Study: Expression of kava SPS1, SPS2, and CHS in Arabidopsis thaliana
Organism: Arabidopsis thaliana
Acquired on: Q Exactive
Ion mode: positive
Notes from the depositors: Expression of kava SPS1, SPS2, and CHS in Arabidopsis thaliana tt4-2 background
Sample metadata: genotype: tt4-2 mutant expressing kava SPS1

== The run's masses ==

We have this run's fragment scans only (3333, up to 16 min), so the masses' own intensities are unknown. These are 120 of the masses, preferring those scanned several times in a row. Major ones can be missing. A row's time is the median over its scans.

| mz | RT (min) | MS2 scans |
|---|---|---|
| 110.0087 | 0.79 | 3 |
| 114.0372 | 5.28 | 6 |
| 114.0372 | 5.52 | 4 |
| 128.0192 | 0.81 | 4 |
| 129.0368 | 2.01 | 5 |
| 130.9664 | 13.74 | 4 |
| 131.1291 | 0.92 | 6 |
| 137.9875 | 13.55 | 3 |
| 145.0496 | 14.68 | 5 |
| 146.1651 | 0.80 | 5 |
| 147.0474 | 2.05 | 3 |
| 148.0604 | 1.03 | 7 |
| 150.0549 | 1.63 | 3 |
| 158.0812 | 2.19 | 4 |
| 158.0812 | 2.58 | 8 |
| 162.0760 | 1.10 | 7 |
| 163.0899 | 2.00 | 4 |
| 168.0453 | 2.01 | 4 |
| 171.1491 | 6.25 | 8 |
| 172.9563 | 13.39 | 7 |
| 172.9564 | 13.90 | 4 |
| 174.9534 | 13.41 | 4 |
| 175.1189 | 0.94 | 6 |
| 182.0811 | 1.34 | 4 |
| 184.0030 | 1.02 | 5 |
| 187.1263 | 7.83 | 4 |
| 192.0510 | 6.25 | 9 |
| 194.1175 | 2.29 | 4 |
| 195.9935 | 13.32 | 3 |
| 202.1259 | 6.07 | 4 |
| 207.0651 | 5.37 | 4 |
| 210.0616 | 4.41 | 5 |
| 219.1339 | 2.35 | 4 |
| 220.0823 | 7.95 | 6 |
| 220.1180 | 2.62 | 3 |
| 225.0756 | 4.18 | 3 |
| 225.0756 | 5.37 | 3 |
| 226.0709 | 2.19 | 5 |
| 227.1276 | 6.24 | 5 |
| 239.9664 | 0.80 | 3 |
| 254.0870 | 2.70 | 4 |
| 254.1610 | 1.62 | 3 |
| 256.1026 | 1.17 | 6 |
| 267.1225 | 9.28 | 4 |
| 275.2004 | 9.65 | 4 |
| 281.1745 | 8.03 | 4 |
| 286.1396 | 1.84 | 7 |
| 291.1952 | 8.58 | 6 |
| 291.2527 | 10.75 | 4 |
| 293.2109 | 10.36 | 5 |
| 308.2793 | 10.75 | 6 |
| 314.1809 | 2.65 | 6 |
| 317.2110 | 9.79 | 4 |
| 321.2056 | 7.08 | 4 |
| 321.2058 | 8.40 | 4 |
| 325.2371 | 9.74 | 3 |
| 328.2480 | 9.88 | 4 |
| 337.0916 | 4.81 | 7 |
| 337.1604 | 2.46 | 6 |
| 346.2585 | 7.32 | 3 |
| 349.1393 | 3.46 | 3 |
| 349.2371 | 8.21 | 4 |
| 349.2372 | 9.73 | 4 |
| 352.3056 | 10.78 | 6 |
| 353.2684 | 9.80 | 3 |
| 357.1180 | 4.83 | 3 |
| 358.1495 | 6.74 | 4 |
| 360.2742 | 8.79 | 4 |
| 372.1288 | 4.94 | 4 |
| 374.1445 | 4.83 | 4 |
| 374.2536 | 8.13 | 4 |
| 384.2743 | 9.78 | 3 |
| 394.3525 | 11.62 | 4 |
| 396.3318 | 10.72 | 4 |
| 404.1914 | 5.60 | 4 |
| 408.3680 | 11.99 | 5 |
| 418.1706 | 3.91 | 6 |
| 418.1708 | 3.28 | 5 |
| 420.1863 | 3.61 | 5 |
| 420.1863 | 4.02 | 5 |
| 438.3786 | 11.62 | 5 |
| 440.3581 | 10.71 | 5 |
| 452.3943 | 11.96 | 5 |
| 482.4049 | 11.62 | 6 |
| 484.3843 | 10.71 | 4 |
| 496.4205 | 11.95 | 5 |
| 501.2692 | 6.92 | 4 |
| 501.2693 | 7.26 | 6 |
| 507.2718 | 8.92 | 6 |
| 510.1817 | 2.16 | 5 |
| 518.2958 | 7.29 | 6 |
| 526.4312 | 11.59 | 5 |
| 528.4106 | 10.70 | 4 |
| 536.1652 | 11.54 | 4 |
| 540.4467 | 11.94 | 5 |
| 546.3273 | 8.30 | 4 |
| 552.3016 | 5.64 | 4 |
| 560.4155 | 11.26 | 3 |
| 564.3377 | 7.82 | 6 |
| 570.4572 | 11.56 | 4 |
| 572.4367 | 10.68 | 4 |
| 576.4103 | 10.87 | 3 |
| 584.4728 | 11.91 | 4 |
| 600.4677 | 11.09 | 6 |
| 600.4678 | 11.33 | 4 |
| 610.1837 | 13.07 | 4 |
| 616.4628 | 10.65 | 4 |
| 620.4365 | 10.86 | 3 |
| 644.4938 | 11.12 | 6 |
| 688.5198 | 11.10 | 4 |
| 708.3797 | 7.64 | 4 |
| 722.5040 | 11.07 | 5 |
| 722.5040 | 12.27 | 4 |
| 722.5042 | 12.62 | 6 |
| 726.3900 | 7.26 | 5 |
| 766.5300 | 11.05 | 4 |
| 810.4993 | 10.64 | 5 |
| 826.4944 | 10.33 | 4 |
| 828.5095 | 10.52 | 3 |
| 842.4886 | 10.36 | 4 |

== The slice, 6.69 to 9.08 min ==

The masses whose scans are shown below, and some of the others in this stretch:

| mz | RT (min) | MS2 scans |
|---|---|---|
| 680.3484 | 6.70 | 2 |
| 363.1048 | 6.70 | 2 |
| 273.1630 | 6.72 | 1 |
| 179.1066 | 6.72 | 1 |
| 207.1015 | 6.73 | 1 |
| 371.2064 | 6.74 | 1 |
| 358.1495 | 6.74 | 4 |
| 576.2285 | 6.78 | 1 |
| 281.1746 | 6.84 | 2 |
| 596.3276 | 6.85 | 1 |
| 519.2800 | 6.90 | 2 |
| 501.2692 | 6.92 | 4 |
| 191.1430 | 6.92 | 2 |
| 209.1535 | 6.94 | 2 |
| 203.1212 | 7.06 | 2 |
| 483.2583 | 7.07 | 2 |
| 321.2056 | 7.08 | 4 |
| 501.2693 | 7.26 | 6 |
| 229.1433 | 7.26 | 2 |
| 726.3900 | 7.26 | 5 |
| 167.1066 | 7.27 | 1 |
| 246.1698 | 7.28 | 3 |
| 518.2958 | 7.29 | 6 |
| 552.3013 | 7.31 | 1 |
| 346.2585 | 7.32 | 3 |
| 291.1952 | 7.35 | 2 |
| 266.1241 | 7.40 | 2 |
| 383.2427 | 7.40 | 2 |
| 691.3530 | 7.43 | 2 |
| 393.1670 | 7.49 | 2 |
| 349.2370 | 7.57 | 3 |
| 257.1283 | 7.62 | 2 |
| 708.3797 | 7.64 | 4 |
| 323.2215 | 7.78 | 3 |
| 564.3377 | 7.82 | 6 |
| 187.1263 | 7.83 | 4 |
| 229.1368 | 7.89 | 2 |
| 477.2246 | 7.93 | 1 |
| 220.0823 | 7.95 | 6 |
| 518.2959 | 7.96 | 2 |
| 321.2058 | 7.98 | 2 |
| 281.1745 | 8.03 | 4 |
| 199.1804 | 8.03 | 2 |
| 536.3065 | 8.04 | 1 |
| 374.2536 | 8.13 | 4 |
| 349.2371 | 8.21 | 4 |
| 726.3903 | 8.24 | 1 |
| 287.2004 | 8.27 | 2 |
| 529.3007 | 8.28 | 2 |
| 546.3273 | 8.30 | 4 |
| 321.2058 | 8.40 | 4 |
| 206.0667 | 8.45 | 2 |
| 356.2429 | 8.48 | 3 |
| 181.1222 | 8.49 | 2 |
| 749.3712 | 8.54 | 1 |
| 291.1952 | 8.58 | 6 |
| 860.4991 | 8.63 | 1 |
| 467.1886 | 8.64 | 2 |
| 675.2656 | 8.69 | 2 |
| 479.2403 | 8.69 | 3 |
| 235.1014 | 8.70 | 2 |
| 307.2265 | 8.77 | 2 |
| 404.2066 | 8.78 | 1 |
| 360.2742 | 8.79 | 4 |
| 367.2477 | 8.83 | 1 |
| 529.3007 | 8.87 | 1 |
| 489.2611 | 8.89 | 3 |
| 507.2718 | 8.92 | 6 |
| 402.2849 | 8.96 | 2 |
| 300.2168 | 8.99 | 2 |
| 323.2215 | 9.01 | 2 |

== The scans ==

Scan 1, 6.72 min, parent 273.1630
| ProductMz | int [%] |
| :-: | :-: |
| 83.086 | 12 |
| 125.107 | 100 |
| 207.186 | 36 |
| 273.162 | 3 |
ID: Ion formula probably C13H25N2O2S+. (p = 0.64).
Ranked candidates for C13H24N2O2S [M+H]+:
  (cyclohexylamino)-cyclohexyliminomethanesulfinic acid, O=S(O)C(=NC1CCCCC1)NC1CCCCC1, p=0.42
  other, p=0.58

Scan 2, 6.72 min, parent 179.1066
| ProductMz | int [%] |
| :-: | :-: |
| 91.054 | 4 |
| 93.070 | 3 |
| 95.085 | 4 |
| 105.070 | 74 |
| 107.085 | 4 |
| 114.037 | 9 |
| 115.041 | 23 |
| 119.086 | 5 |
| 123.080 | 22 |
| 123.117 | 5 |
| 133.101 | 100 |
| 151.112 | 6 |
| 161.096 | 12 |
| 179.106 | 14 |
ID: Peaks explained: 133.101 C10H13+, 123.080 C8H11O+, 105.070 C8H9+. Ion formula C11H15O2+; adduct and structure open. (p = 1.00)

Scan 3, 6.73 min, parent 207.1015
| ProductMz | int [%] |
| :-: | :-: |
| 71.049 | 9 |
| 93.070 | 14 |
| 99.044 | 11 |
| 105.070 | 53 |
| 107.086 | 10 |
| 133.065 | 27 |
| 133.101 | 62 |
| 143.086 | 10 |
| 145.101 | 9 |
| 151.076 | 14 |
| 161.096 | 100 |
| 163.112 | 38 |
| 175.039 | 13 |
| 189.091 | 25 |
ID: Ion formula C12H15O3+; adduct and structure open. (p = 1.00)

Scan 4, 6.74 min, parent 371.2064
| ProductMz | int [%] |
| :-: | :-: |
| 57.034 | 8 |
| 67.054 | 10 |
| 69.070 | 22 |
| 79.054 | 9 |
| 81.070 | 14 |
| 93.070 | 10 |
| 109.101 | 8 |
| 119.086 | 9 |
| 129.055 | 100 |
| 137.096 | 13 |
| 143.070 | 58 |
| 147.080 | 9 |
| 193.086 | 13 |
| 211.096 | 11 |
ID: Peaks explained: 143.070 C7H11O3+, 129.055 C6H9O3+, 69.070 C5H9+. Ion formula C19H31O7+; adduct and structure open. (p = 0.93)

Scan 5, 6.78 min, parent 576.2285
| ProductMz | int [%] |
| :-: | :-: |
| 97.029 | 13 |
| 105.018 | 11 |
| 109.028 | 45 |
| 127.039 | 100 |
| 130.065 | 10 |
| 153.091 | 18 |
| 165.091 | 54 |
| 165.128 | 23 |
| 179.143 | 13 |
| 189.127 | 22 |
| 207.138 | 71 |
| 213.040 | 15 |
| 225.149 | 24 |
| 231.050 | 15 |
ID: Likely formula C25H34O14 ([M+NH4]+, ion C25H38NO14+). (p = 0.99)

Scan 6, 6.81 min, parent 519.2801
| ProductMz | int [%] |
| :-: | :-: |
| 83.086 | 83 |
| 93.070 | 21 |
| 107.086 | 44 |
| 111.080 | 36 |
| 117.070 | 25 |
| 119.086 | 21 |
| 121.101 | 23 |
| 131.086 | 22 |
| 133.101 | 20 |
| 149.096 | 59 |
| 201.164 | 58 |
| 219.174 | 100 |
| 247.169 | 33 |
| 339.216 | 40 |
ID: Neutral losses: C6H12O6 to 339.216. Peaks explained: 219.174 C15H23O+, 149.096 C10H13O+, 83.086 C6H11+. Likely formula C25H42O11 ([M+H]+, ion C25H43O11+). (p = 0.87)

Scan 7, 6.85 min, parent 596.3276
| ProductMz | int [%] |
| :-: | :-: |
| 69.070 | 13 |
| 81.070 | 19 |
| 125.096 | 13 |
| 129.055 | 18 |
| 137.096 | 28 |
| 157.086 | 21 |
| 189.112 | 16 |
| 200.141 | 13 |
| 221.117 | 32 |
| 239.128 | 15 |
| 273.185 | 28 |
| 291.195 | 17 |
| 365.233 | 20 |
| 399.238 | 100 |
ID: Assigned ions: 399.238 C21H35O7+, 273.185 C18H25O2+, 221.117 C13H17O3+, 137.096 C9H13O+. Ion formula probably C27H50NO13+. (p = 0.61)

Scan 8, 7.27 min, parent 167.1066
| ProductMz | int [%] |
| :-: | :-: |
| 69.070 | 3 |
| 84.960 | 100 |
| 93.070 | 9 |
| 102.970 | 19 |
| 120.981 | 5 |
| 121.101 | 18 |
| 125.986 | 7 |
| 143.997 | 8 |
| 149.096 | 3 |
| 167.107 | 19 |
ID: Neutral losses: CH2O2 to 121.101. Fragment formulas: 121.101 C9H13+, 93.070 C7H9+. Ion formula probably C10H15O2+. Much of the strong signal is not assigned to this ion.

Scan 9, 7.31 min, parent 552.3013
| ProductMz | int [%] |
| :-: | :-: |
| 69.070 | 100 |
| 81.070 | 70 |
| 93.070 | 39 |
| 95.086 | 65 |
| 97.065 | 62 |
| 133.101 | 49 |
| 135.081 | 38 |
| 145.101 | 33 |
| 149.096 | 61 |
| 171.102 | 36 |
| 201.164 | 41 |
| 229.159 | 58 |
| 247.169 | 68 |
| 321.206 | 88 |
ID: Likely formula C25H42O12 ([M+NH4]+, ion C25H46NO12+). (p = 0.78)

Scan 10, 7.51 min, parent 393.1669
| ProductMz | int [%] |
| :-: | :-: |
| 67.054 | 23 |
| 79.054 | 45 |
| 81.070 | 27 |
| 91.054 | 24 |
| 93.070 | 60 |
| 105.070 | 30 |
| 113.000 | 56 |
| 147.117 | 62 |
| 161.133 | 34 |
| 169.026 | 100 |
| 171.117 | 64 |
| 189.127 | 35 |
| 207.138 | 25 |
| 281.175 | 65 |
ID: By mass alone: 171.117 C13H15+, 161.133 C12H17+, 147.117 C11H15+, 93.070 C7H9+, 79.054 C6H7+. Ranked ion formulas (unconfirmed): C17H30O8P+ 0.37; C22H26NaO5+ 0.16. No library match.

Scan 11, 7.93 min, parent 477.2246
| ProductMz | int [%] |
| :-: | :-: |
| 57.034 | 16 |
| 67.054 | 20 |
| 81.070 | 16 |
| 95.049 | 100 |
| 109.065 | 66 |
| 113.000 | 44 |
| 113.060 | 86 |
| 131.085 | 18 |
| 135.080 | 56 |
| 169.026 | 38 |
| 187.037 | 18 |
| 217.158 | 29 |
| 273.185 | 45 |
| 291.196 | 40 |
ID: Ranked ion formulas (unconfirmed): C22H38O9P+ 0.82; C27H34NaO6+ 0.13. Top candidate: [M+H]+ of C22H37O9P. Under C22H38O9P+: assigned ions: 113.060 C6H9O2+, 95.049 C6H7O+. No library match.

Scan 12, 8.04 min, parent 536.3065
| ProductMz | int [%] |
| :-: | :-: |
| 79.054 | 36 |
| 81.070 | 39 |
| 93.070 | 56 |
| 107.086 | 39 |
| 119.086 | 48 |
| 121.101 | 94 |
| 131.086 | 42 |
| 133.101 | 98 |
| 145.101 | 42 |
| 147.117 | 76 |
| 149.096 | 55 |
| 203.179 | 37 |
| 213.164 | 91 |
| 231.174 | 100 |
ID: Likely formula C25H42O11 ([M+NH4]+, ion C25H46NO11+). (p = 0.78)

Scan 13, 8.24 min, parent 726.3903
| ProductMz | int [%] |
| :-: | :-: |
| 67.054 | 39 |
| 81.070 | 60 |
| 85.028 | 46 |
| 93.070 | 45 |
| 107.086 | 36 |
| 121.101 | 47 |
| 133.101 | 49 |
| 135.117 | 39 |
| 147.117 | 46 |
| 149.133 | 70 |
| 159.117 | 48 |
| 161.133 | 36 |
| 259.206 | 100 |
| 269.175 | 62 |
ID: Ion formula probably C33H60NO16+. (p = 0.56)

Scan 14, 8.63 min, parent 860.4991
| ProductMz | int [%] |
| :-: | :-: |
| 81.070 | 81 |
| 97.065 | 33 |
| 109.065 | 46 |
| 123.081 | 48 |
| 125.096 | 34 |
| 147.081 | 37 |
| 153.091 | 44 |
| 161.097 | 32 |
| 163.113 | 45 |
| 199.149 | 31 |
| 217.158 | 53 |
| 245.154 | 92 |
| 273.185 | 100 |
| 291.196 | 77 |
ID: Ion formula probably C43H74NO16+. (p = 0.63)

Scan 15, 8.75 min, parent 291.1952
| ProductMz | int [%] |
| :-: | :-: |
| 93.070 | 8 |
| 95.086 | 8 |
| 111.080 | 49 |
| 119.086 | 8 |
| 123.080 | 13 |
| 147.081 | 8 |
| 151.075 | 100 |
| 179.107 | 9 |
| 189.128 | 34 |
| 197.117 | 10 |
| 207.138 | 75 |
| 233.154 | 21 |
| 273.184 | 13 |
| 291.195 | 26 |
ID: Ion formula C18H27O3+; adduct and structure open. (p = 0.99)

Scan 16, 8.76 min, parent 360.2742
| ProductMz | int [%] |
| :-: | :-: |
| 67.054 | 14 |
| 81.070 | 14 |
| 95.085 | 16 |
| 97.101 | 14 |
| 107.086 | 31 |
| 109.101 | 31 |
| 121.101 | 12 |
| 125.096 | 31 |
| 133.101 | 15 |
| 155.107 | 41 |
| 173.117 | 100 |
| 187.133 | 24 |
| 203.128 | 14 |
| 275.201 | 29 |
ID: Ion formula C19H38NO5+; adduct and structure open. (p = 1.00) Class: Fatty Acyls.

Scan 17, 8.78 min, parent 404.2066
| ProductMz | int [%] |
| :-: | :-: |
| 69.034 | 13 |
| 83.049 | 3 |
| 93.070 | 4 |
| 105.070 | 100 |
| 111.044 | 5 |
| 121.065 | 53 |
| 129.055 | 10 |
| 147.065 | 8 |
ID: Likely formula C22H26O6 ([M+NH4]+, ion C22H30NO6+). (p = 0.98).
Ranked candidates for C22H26O6 [M+NH4]+:
  Cc1ccc(C2OC3COC(c4ccc(C)cc4)OC3C(C(O)CO)O2)cc1, p=0.47
  Cc1ccc(C2OCC(C(O)C(O)C3COC(c4ccc(C)cc4)O3)O2)cc1, p=0.09
  Cc1ccccc1C1OC2COC(c3ccccc3C)OC2C(C(O)CO)O1, p=0.04
  Cc1ccc(C2OCC(C3OC(c4ccc(C)cc4)OC3C(O)CO)O2)cc1, p=0.03
  other, p=0.37

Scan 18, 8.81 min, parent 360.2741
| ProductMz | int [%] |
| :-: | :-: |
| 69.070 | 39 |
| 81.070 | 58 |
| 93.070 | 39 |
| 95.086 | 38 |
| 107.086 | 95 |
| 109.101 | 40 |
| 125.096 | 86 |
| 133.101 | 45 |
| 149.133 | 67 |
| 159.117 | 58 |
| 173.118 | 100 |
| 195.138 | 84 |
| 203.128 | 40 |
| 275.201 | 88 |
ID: Ion formula C19H38NO5+; adduct and structure open. (p = 1.00) Class: Fatty Acyls.

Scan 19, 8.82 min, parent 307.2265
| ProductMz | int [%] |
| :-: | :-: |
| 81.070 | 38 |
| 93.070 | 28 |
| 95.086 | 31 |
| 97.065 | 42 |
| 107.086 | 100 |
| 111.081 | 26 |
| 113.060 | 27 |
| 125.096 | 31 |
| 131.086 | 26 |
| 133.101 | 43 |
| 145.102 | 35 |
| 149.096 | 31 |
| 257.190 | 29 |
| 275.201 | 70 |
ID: Ion formula C19H31O3+; adduct and structure open. (p = 1.00)

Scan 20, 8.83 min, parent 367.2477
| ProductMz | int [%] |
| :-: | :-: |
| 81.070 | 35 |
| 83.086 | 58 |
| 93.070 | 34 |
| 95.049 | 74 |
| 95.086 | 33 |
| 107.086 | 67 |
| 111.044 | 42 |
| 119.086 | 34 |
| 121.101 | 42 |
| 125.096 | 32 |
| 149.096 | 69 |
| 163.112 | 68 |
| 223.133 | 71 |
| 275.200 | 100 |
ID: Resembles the [M+H-H2O]+ spectrum of FA 18:2;O3 (m/z 311.2217); the precursor differs by +C3H4O. That gives C21H35O5+. The link is tentative.

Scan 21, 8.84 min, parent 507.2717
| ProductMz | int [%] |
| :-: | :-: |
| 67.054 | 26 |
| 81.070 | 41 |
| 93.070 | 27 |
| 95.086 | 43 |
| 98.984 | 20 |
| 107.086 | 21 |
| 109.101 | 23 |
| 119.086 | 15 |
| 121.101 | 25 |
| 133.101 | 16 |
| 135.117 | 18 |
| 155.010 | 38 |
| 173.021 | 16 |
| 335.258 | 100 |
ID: Assigned ions: 335.258 C21H35O3+, 95.086 C7H11+, 81.070 C6H9+. Lipid LPG 18:3 (C24H43O9P, [M+H]+); chains and positions are not fixed. (p = 0.90)

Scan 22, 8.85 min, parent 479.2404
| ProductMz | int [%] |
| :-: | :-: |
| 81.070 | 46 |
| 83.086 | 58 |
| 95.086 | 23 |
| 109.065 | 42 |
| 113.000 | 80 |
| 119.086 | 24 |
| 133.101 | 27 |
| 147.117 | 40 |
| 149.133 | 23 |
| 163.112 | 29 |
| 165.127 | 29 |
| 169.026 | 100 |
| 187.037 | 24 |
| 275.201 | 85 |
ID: Ranked ion formulas (unconfirmed): C22H40O9P+ 0.82; C27H36NaO6+ 0.12. Top candidate: [M+H]+ of C22H39O9P. Under C22H40O9P+: fragment formulas: 275.201 C18H27O2+, 169.026 C4H10O5P+, 113.000 CH6O4P+, 109.065 C7H9O+, 83.086 C6H11+, 81.070 C6H9+. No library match.

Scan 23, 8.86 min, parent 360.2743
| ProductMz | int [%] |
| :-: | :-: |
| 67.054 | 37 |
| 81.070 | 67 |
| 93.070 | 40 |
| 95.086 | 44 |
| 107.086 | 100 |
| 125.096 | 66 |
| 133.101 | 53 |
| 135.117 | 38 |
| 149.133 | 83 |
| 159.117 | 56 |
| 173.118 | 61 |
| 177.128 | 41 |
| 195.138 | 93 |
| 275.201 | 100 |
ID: Likely formula C19H34O5 ([M+NH4]+, ion C19H38NO5+). (p = 0.96) Class: Fatty Acyls.

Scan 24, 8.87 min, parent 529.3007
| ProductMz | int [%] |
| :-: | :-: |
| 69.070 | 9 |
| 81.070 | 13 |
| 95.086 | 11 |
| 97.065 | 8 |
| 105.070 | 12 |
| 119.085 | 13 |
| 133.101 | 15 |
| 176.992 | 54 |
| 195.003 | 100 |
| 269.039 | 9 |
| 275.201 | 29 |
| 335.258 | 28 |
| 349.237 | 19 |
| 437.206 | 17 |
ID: Neutral losses: C6H12O6 to 349.237. Ion formula probably C27H45O10+. This ion alone may not settle the call. Much of the strong signal is not assigned to this ion.

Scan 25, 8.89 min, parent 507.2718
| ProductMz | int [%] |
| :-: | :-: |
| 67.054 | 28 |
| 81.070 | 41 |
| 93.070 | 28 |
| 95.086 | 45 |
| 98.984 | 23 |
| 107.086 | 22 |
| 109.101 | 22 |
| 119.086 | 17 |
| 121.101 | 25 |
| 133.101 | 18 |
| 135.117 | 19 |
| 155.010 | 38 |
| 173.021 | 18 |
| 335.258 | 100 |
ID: Assigned ions: 335.258 C21H35O3+, 95.086 C7H11+. Lipid LPG 18:3 (C24H43O9P, [M+H]+); chains and positions are not fixed. (p = 0.90)

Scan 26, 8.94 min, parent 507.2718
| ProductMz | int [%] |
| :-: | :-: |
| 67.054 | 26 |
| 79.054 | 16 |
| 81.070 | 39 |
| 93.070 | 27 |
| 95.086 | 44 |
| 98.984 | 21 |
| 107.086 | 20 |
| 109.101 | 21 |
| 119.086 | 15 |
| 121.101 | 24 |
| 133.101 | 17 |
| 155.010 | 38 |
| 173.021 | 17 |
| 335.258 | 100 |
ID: Assigned ions: 335.258 C21H35O3+, 95.086 C7H11+, 81.070 C6H9+. Lipid LPG 18:3 (C24H43O9P, [M+H]+); chains and positions are not fixed. (p = 0.90)

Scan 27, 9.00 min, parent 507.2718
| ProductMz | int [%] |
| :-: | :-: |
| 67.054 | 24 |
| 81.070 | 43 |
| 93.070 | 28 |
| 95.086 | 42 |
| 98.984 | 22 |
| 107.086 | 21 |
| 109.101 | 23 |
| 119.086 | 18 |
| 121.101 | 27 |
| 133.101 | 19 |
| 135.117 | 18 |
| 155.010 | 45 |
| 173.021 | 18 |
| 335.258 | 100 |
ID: Lipid LPG 18:3 (C24H43O9P, [M+H]+); chains and positions are not fixed. (p = 0.90)

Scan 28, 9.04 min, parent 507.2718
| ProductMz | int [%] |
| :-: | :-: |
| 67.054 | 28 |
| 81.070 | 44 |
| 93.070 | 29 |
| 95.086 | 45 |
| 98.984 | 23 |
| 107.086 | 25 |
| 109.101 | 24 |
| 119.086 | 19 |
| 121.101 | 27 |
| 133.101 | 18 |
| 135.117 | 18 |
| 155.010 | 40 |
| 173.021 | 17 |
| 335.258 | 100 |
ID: Lipid LPG 18:3 (C24H43O9P, [M+H]+); chains and positions are not fixed. (p = 0.90)

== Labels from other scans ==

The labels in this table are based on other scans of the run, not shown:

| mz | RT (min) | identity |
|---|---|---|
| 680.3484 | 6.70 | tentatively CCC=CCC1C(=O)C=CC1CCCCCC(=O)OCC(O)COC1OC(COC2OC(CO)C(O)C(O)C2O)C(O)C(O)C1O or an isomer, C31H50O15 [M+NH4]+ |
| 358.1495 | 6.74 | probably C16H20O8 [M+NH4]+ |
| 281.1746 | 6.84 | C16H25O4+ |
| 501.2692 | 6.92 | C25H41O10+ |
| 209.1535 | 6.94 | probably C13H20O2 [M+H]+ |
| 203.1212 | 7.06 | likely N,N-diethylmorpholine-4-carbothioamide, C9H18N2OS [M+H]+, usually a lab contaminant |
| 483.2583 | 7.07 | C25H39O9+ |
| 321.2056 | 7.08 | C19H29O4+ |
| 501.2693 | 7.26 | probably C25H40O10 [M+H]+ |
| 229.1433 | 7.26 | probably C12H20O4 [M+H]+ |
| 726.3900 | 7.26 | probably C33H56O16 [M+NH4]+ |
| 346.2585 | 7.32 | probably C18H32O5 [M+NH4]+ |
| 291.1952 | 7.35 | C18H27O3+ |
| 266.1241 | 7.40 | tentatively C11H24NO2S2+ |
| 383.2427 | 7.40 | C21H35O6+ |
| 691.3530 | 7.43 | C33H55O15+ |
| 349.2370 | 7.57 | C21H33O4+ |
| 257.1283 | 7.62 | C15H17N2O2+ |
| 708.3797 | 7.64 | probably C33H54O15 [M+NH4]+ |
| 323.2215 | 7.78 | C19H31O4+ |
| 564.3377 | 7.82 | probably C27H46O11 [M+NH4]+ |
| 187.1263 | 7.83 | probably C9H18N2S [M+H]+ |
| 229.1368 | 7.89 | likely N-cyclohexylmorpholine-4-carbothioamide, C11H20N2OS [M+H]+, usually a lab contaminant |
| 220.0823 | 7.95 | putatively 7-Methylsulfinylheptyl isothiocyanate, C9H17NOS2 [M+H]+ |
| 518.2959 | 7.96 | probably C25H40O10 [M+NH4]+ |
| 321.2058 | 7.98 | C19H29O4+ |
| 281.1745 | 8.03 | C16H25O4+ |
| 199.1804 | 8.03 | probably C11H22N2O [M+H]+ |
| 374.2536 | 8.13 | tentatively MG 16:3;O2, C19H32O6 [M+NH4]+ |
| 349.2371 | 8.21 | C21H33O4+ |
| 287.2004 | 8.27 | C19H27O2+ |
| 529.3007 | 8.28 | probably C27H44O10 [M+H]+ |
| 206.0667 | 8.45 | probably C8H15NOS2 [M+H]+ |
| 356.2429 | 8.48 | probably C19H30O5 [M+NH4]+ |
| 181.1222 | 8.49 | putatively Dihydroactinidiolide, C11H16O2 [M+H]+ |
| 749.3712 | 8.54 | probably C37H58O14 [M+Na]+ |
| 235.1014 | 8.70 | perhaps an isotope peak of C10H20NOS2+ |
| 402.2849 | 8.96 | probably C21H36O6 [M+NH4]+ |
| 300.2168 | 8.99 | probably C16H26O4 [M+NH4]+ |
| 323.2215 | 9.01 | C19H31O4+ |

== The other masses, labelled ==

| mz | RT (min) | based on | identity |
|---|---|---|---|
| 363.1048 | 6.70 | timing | probably [M+Na]+ of the molecule that gives 358.1495 (C16H20O8) |
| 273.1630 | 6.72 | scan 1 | tentatively C13H25N2O2S+ |
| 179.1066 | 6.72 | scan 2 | C11H15O2+ |
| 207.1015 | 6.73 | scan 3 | C12H15O3+ |
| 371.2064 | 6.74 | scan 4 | C19H31O7+ |
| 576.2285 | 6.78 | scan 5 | probably C25H34O14 [M+NH4]+ |
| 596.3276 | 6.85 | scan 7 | tentatively C27H50NO13+ |
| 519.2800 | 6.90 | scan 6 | probably C25H42O11 [M+H]+ |
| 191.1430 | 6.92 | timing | probably [M+H-H2O]+ of the molecule that gives 209.1535 (C13H20O2) |
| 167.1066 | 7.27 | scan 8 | tentatively C10H15O2+ (the spectrum may be mixed) |
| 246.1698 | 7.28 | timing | probably [M+NH4]+ of the molecule that gives 229.1433 (C12H20O4) |
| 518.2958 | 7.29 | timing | probably [M+NH4]+ of the molecule that gives 501.2693 (C25H40O10) |
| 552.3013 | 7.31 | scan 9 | probably C25H42O12 [M+NH4]+ |
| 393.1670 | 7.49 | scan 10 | unknown |
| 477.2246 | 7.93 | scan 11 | unknown |
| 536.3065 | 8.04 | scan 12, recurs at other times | probably C25H42O11 [M+NH4]+ (perhaps background, or a peak's tail) |
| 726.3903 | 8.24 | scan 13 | tentatively C33H60NO16+ |
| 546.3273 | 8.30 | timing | probably [M+NH4]+ of the molecule that gives 529.3007 (C27H44O10) |
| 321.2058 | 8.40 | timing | probably [M+H-H2O]+ of the molecule that gives 356.2429 (C19H30O5) |
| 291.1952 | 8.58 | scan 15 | C18H27O3+ |
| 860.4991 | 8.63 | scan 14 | tentatively C43H74NO16+ |
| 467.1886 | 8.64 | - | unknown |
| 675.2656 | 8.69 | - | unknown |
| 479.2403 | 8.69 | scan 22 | unknown |
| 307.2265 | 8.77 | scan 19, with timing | probably [M+H-2H2O]+ of the molecule that gives 360.2742 (C19H34O5) |
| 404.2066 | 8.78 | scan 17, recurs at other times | probably C22H26O6 [M+NH4]+ (perhaps background, or a peak's tail) |
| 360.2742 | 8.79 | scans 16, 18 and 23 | probably C19H34O5 [M+NH4]+ |
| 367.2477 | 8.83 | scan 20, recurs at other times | C21H35O5+ (perhaps background, or a peak's tail) |
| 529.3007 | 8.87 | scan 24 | tentatively C27H45O10+ (the spectrum may be mixed) |
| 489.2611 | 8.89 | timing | probably [M+H-H2O]+ of the molecule that gives 507.2718 (LPG 18:3) |
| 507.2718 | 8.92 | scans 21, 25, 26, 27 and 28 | LPG 18:3, C24H43O9P [M+H]+ |

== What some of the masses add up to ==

- At 6.74 min, 2 masses probably come from one molecule, C16H20O8: 358.1495 [M+NH4]+ and 363.1048 [M+Na]+.
- At 6.94 min, 2 masses probably come from one molecule, C13H20O2: 209.1535 [M+H]+ and 191.1430 [M+H-H2O]+.
- At 7.26 min, 2 masses probably come from one molecule, C25H40O10: 501.2693 [M+H]+ and 518.2958 [M+NH4]+.
- At 7.26 min, 2 masses probably come from one molecule, C12H20O4: 229.1433 [M+H]+ and 246.1698 [M+NH4]+.
- At 8.28 min, 2 masses probably come from one molecule, C27H44O10: 529.3007 [M+H]+ and 546.3273 [M+NH4]+.
- At 8.48 min, 2 masses probably come from one molecule, C19H30O5: 356.2429 [M+NH4]+ and 321.2058 [M+H-H2O]+.
- At 8.79 min, 2 masses probably come from one molecule, C19H34O5: 360.2742 [M+NH4]+ and 307.2265 [M+H-2H2O]+.
- At 8.92 min, 2 masses probably come from one molecule, LPG 18:3 (C24H43O9P): 507.2718 [M+H]+ and 489.2611 [M+H-H2O]+.